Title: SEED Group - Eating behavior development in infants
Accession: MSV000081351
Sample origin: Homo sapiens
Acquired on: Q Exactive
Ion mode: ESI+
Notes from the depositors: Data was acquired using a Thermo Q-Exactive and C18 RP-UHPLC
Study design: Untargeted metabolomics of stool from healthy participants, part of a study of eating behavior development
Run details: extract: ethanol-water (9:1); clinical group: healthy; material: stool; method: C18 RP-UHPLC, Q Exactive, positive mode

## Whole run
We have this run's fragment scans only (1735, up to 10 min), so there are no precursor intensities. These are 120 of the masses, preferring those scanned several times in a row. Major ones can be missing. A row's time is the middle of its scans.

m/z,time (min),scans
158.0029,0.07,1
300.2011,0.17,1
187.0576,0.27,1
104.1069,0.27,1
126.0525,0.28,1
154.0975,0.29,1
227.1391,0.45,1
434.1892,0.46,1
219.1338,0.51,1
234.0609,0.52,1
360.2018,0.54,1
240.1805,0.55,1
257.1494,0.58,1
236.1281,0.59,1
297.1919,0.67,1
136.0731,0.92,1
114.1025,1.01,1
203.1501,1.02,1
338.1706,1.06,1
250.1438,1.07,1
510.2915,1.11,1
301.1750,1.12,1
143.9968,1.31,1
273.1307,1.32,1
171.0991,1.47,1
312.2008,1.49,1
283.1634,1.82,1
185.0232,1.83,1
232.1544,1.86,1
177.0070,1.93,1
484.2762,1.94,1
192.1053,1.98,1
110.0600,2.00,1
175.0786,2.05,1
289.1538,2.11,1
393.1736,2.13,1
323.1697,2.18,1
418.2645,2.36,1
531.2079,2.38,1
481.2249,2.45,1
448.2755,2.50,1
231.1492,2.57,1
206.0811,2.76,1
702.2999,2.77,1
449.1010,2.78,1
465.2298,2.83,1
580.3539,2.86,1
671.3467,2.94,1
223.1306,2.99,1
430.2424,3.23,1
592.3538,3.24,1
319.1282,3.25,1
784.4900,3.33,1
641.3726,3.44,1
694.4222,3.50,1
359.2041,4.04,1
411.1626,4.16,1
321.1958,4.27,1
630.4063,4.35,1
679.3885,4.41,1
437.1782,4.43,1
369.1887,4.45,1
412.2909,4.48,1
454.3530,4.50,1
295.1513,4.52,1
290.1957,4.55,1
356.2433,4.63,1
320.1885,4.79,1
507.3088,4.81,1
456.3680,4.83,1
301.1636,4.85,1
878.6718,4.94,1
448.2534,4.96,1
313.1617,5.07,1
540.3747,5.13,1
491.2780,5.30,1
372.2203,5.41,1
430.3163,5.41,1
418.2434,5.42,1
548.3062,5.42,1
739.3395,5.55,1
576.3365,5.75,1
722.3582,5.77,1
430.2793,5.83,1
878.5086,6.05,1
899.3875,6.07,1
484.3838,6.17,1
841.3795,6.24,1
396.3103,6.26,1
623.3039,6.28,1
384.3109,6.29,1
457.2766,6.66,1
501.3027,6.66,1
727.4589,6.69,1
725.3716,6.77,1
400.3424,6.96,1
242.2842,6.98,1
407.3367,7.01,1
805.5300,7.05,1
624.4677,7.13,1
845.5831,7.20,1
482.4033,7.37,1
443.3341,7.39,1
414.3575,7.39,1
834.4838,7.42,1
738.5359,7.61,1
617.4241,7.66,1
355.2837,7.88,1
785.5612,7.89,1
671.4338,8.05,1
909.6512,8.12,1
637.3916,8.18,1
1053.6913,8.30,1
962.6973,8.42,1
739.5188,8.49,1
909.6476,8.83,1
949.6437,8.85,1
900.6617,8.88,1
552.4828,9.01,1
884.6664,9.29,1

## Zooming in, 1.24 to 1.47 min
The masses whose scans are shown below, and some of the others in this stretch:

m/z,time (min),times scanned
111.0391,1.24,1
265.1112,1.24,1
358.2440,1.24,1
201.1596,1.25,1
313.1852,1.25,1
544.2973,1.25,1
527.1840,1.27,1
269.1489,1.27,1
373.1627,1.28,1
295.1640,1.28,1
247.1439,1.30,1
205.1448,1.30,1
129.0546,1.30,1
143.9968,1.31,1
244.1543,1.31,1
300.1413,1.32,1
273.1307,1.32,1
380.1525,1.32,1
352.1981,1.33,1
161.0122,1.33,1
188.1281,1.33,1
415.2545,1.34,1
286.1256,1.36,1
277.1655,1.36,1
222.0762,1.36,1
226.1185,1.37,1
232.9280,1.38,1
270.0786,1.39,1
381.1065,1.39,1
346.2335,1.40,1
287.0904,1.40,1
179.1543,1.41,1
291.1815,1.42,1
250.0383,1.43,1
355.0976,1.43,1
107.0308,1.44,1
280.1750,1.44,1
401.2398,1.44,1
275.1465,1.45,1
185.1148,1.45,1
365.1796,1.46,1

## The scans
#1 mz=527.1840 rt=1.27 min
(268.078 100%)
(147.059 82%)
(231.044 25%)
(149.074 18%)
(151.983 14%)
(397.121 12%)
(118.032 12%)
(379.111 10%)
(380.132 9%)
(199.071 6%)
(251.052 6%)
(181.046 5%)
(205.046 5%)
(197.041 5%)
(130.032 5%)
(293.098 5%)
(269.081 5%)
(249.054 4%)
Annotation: Ion C19H35N4O9S2+, likely [M+H]+ of C19H34N4O9S2; structure open. Confidence 0.93. Likely class: Carboxylic acids and derivatives.
Candidates for C19H34N4O9S2 [M+H]+, with the chance of each: CC(C)(CO)C(O)C(=O)NCCC(=O)NCCSSCC(NC(=O)CCC(N)C(=O)O)C(=O)O (in silico), p=21% | other, p=79%
Peak assignments: 397.121 C13H25N4O6S2+ | 199.071 C8H11N2O4+ | 149.074 C5H13N2OS+ | 147.059 C5H11N2OS+ | 130.032 C5H8NOS+ | 118.032 C4H8NOS+

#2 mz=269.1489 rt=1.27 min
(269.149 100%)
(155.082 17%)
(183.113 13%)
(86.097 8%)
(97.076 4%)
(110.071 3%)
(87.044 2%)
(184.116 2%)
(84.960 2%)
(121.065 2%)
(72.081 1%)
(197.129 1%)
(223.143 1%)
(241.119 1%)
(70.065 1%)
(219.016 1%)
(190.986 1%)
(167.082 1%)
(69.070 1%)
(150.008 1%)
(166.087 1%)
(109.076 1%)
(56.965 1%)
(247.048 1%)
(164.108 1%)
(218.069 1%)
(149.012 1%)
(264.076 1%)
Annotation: Ion C13H21N2O4+, likely [M+H]+ of C13H20N2O4; structure open. Confidence 0.78. Likely class: Carboxylic acids and derivatives.
Peak assignments: 269.149 precursor | 241.119 C11H17N2O4+ (loss of C2H4) | 197.129 C10H17N2O2+ (loss of C3H4O2) | 183.113 C9H15N2O2+ (loss of C4H6O2) | 167.082 C8H11N2O2+ | 166.087 C9H12NO2+ | 164.108 C10H14NO+ | 155.082 C7H11N2O2+ | 121.065 C8H9O+ | 109.076 C6H9N2+ | 97.076 C5H9N2+ | 87.044 C4H7O2+ | 86.097 C5H12N+ | 72.081 C4H10N+ | 70.065 C4H8N+ | 69.070 C5H9+

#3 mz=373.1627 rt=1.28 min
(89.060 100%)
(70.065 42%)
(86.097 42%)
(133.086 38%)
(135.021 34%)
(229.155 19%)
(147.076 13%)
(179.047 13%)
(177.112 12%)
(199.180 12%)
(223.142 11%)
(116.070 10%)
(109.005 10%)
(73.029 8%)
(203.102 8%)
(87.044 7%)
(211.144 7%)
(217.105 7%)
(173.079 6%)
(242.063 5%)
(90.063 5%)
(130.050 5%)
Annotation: Fragments with one fitting formula: 147.076 C5H11N2O3+, 130.050 C5H8NO3+, 116.070 C5H10NO2+, 89.060 C4H9O2+, 87.044 C4H7O2+, 86.097 C5H12N+, 73.029 C3H5O2+, 70.065 C4H8N+. Commonly read as 89.060 (polyethylene glycol unit), 86.097 (leucine or isoleucine immonium), 70.065 (proline immonium), though other structures fit.

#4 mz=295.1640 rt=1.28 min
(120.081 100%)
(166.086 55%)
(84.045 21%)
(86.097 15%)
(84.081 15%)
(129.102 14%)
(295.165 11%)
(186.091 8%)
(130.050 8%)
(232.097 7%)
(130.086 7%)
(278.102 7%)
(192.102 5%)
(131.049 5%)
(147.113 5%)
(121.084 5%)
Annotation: Ion C15H23N2O4+, likely [M+H]+ of C15H22N2O4; structure open. Confidence 0.76. Likely class: Carboxylic acids and derivatives.
Candidates for C15H22N2O4 [M+H]+, with the chance of each: 2-(6-aminohexanoylamino)-3-(4-hydroxyphenyl)propanoic acid, NCCCCCC(=O)NC(Cc1ccc(O)cc1)C(=O)O, p=14% | H-Leu-Tyr-OH, CC(C)CC(N)C(=O)NC(Cc1ccc(O)cc1)C(=O)O, p=13% | Ile-Tyr, CCC(C)C(N)C(=O)NC(Cc1ccc(O)cc1)C(=O)O, p=4% | other, p=69%
Peak assignments: 295.165 precursor | 232.097 C13H14NO3+ | 192.102 C11H14NO2+ | 186.091 C12H12NO+ | 166.086 C9H12NO2+ | 147.113 C6H15N2O2+ | 131.049 C9H7O+ | 130.086 C6H12NO2+ | 130.050 C5H8NO3+ | 129.102 C6H13N2O+ | 120.081 C8H10N+ | 86.097 C5H12N+ | 84.081 C5H10N+ | 84.045 C4H6NO+

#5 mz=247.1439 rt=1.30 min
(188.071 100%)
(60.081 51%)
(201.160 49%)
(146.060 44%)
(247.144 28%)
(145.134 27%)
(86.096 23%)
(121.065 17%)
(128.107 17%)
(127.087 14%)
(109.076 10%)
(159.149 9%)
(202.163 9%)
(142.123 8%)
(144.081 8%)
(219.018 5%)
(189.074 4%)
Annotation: Best structure, with high confidence: Hypaphorine, C[N+](C)(C)C(Cc1c[nH]c2ccccc12)C(=O)O (C14H19N2O2, [M]+). Confidence 0.98.
Candidates for C14H19N2O2 [M]+, with the chance of each: Hypaphorine, C[N+](C)(C)C(Cc1c[nH]c2ccccc12)C(=O)O, p=98% | other, p=2%
Peak assignments: 247.144 precursor | 188.071 C11H10NO2+ (piece *C(Cc1c[nH]c2ccccc12)C(=O)O) | 146.060 C9H8NO+ | 144.081 C10H10N+ | 142.123 C8H16NO+ | 128.107 C7H14NO+ | 127.087 C6H11N2O+ | 121.065 C8H9O+ | 109.076 C6H9N2+ | 86.096 C5H12N+ | 60.081 C3H10N+ protonated trimethylamine

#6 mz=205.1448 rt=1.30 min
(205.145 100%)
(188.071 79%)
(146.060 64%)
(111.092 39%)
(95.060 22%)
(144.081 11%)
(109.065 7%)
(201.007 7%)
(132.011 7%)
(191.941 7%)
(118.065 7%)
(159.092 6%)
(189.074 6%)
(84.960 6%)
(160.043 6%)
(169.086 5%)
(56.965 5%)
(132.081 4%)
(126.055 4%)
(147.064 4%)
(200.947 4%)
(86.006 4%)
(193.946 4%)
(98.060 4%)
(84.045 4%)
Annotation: Fragments with one fitting formula: 159.092 C10H11N2+, 144.081 C10H10N+, 132.081 C9H10N+, 118.065 C8H8N+, 111.092 C6H11N2+, 95.060 C5H7N2+.

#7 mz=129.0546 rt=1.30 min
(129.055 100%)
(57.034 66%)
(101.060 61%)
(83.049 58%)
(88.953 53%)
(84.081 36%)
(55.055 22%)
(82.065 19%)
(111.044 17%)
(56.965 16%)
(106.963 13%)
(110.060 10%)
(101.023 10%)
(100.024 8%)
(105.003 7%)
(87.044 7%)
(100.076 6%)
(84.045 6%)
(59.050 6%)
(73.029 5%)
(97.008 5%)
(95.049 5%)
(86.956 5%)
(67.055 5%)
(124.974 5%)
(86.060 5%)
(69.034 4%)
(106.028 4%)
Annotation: Mass differences fit H2O to 111.044, CO to 101.060, CH2O2 to 83.049, C2H2O3 to 55.055. Fragments with one fitting formula: 111.044 C6H7O2+, 101.060 C5H9O2+, 101.023 C4H5O3+, 95.049 C6H7O+, 87.044 C4H7O2+, 84.045 C4H6NO+, 83.049 C5H7O+, 73.029 C3H5O2+, 69.034 C4H5O+, 67.055 C5H7+, 59.050 C3H7O+, 57.034 C3H5O+, 55.055 C4H7+.

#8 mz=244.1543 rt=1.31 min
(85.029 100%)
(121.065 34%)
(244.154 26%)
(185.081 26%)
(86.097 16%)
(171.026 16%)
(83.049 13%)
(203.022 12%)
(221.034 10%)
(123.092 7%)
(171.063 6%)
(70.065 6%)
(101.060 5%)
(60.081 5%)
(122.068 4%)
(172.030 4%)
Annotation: CAR 5:1, C12H21NO4, [M+H]+; acylcarnitine by its class-specific fragments. The chain is known only by its carbons and double bonds.
Peak assignments: 244.154 precursor | 185.081 C9H13O4+ (loss of C3H9N) | 121.065 C8H9O+ | 101.060 C5H9O2+ | 86.097 C5H12N+ | 85.029 C4H5O2+ | 83.049 C5H7O+ | 70.065 C4H8N+ | 60.081 C3H10N+

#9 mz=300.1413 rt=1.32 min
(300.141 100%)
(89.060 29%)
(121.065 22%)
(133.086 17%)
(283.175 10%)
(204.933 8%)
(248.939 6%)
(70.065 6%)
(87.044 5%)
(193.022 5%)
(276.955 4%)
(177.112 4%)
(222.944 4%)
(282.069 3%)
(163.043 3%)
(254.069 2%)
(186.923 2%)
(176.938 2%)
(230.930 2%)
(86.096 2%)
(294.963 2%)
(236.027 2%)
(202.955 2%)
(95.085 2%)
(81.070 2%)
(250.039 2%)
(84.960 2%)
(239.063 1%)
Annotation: Ion formula probably C12H23NNaO6+. Another ion of the same compound would help confirm this. Confidence 0.65.
Peak assignments: 300.141 precursor | 177.112 C8H17O4+ | 121.065 C8H9O+ | 95.085 C7H11+ | 89.060 C4H9O2+ | 87.044 C4H7O2+ | 86.096 C5H12N+ | 81.070 C6H9+ | 70.065 C4H8N+

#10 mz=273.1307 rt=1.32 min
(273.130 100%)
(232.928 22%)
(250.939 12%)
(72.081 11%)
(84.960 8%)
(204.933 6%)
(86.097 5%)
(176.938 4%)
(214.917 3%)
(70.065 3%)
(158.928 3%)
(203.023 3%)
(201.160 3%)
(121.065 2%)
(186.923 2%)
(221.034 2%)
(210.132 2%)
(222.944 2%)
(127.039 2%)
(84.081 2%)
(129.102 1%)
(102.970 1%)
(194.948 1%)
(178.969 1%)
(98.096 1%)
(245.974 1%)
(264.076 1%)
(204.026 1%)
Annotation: Likely inorganic or metal-containing ion. Confidence 0.80.

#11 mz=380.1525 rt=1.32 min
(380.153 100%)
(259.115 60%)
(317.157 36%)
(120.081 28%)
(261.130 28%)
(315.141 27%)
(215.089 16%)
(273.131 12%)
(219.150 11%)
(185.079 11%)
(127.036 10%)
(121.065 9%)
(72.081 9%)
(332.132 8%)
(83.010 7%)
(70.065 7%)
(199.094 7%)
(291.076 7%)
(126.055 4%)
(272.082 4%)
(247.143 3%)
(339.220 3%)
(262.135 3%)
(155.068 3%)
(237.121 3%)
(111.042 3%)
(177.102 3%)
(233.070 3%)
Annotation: Fragments with one fitting formula: 126.055 C6H8NO2+, 120.081 C8H10N+, 72.081 C4H10N+, 70.065 C4H8N+. Commonly read as 120.081 (phenylalanine immonium), though other structures fit. Candidate ion formulas, none certain: C13H27NNaO10+, score 0.18.

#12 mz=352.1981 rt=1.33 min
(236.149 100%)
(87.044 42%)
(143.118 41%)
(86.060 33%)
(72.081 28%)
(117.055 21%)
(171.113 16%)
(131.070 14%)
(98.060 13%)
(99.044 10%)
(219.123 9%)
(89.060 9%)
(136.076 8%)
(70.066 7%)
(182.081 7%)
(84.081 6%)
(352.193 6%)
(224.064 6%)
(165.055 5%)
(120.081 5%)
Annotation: Fragments with one fitting formula: 171.113 C8H15N2O2+, 143.118 C7H15N2O+, 136.076 C8H10NO+, 131.070 C6H11O3+, 117.055 C5H9O3+, 98.060 C5H8NO+, 89.060 C4H9O2+, 87.044 C4H7O2+, 86.060 C4H8NO+, 84.081 C5H10N+, 72.081 C4H10N+, 70.066 C4H8N+.

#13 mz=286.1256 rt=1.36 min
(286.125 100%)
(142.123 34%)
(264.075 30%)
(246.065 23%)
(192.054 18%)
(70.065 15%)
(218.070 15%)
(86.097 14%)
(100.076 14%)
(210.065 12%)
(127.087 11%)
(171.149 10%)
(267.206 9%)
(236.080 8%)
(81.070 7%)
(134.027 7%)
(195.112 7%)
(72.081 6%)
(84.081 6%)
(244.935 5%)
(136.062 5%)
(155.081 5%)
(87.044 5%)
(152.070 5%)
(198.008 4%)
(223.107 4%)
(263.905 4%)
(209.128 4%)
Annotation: Fragments with one fitting formula: 142.123 C8H16NO+, 136.062 C5H6N5+, 127.087 C6H11N2O+, 100.076 C5H10NO+, 87.044 C4H7O2+, 86.097 C5H12N+, 84.081 C5H10N+, 81.070 C6H9+, 72.081 C4H10N+, 70.065 C4H8N+. Commonly read as 136.062 (protonated adenine), 86.097 (leucine or isoleucine immonium), 84.081 (lysine or pipecolate immonium), though other structures fit.

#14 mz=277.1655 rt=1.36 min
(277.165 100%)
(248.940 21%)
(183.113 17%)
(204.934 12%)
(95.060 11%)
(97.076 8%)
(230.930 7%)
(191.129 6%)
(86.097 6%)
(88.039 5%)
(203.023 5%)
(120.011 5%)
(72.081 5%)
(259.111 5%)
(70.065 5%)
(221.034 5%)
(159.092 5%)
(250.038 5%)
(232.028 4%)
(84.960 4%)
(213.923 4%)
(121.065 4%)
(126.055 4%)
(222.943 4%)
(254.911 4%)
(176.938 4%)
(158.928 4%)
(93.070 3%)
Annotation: Fragments with one fitting formula: 159.092 C10H11N2+, 126.055 C6H8NO2+, 97.076 C5H9N2+, 95.060 C5H7N2+, 88.039 C3H6NO2+, 86.097 C5H12N+, 72.081 C4H10N+, 70.065 C4H8N+. Commonly read as 159.092 (tryptophan immonium), 86.097 (leucine or isoleucine immonium), 70.065 (proline immonium), though other structures fit.

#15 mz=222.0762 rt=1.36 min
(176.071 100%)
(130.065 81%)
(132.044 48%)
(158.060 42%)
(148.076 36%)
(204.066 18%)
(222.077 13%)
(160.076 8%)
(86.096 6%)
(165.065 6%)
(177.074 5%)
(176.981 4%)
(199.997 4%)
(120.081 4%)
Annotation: Ion C11H12NO4+, likely [M+H]+ of C11H11NO4; structure open. Confidence 0.98.
Peak assignments: 222.077 precursor | 204.066 C11H10NO3+ (loss of H2O) | 176.071 C10H10NO2+ (loss of CH2O2) | 160.076 C10H10NO+ (loss of CH2O3) | 158.060 C10H8NO+ (loss of CH2O2 + H2O) | 148.076 C9H10NO+ (loss of C2H2O3) | 132.044 C8H6NO+ (loss of C3H6O3) | 130.065 C9H8N+ (loss of C2H4O4) | 120.081 C8H10N+

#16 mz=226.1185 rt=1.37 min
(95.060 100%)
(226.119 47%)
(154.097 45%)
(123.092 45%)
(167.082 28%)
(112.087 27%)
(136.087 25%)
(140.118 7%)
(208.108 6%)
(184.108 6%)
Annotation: Ion C10H16N3O3+, likely [M+H]+ of C10H15N3O3; structure open. Confidence 0.77.
Peak assignments: 226.119 precursor | 208.108 C10H14N3O2+ (loss of H2O) | 184.108 C8H14N3O2+ (loss of C2H2O) | 167.082 C8H11N2O2+ (loss of C2H5NO) | 154.097 C7H12N3O+ (loss of C3H4O2) | 140.118 C7H14N3+ (loss of C3H2O3) | 136.087 C7H10N3+ (loss of C3H6O3) | 123.092 C7H11N2+ | 112.087 C5H10N3+ | 95.060 C5H7N2+

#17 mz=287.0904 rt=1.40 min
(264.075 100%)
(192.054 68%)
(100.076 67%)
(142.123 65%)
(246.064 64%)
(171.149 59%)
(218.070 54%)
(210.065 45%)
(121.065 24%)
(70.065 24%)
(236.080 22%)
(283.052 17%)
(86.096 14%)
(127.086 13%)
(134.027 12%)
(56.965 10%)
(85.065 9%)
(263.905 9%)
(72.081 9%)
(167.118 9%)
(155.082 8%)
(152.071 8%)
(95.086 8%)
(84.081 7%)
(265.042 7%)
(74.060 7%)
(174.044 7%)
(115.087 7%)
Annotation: Fragments with one fitting formula: 167.118 C9H15N2O+, 152.071 C8H10NO2+, 142.123 C8H16NO+, 121.065 C8H9O+, 115.087 C5H11N2O+, 95.086 C7H11+, 86.096 C5H12N+, 85.065 C5H9O+, 84.081 C5H10N+, 74.060 C3H8NO+, 72.081 C4H10N+, 70.065 C4H8N+. Commonly read as 70.065 (proline immonium), though other structures fit.

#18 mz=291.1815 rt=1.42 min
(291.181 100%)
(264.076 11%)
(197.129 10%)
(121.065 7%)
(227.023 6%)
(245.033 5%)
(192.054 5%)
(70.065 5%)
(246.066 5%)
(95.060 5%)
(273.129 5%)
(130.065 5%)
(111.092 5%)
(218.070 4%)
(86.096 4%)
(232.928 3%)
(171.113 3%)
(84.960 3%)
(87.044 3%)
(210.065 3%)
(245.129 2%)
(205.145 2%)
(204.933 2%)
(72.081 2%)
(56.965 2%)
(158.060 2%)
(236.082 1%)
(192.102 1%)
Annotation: Fragments with one fitting formula: 171.113 C8H15N2O2+, 130.065 C9H8N+, 111.092 C6H11N2+, 95.060 C5H7N2+, 87.044 C4H7O2+, 86.096 C5H12N+, 72.081 C4H10N+, 70.065 C4H8N+. Commonly read as 130.065 (indole methylene), 86.096 (leucine or isoleucine immonium), 70.065 (proline immonium), though other structures fit.

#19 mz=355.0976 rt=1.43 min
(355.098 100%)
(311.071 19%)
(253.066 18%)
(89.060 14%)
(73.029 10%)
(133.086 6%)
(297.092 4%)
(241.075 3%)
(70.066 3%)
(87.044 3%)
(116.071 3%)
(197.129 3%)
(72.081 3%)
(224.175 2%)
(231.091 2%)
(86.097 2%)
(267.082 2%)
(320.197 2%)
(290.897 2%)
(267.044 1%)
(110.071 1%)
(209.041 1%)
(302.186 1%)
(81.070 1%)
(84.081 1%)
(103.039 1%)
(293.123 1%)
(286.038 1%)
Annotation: Fragments with one fitting formula: 116.071 C5H10NO2+, 110.071 C5H8N3+, 103.039 C4H7O3+, 89.060 C4H9O2+, 87.044 C4H7O2+, 86.097 C5H12N+, 84.081 C5H10N+, 81.070 C6H9+, 73.029 C3H5O2+, 72.081 C4H10N+, 70.066 C4H8N+. Commonly read as 89.060 (polyethylene glycol unit), 70.066 (proline immonium), though other structures fit.

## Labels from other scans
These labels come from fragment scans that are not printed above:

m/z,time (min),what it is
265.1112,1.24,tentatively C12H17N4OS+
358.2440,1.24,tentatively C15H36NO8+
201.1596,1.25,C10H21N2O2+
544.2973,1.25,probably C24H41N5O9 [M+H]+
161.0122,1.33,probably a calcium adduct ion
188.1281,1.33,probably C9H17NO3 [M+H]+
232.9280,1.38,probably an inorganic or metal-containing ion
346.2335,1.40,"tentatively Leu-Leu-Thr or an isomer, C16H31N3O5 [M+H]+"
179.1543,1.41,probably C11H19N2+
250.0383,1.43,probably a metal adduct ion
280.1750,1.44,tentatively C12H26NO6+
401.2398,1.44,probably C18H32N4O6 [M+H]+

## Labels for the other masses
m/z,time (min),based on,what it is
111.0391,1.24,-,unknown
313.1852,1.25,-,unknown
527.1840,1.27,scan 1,probably C19H34N4O9S2 [M+H]+
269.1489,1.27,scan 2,probably C13H20N2O4 [M+H]+
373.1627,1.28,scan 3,unknown
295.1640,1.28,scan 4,probably C15H22N2O4 [M+H]+
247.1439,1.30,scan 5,"Hypaphorine, C14H19N2O2 [M]+"
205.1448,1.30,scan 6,unknown
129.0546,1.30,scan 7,unknown
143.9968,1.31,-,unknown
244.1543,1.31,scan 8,"CAR 5:1, C12H21NO4 [M+H]+"
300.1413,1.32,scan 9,tentatively C12H23NNaO6+
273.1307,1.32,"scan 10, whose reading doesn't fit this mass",unknown
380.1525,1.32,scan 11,unknown
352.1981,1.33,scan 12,unknown
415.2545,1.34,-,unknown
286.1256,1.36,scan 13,unknown
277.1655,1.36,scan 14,unknown
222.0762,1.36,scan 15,probably C11H11NO4 [M+H]+
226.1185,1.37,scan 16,probably C10H15N3O3 [M+H]+
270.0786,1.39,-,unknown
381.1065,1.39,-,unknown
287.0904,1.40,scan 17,unknown
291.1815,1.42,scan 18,unknown
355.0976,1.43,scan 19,unknown
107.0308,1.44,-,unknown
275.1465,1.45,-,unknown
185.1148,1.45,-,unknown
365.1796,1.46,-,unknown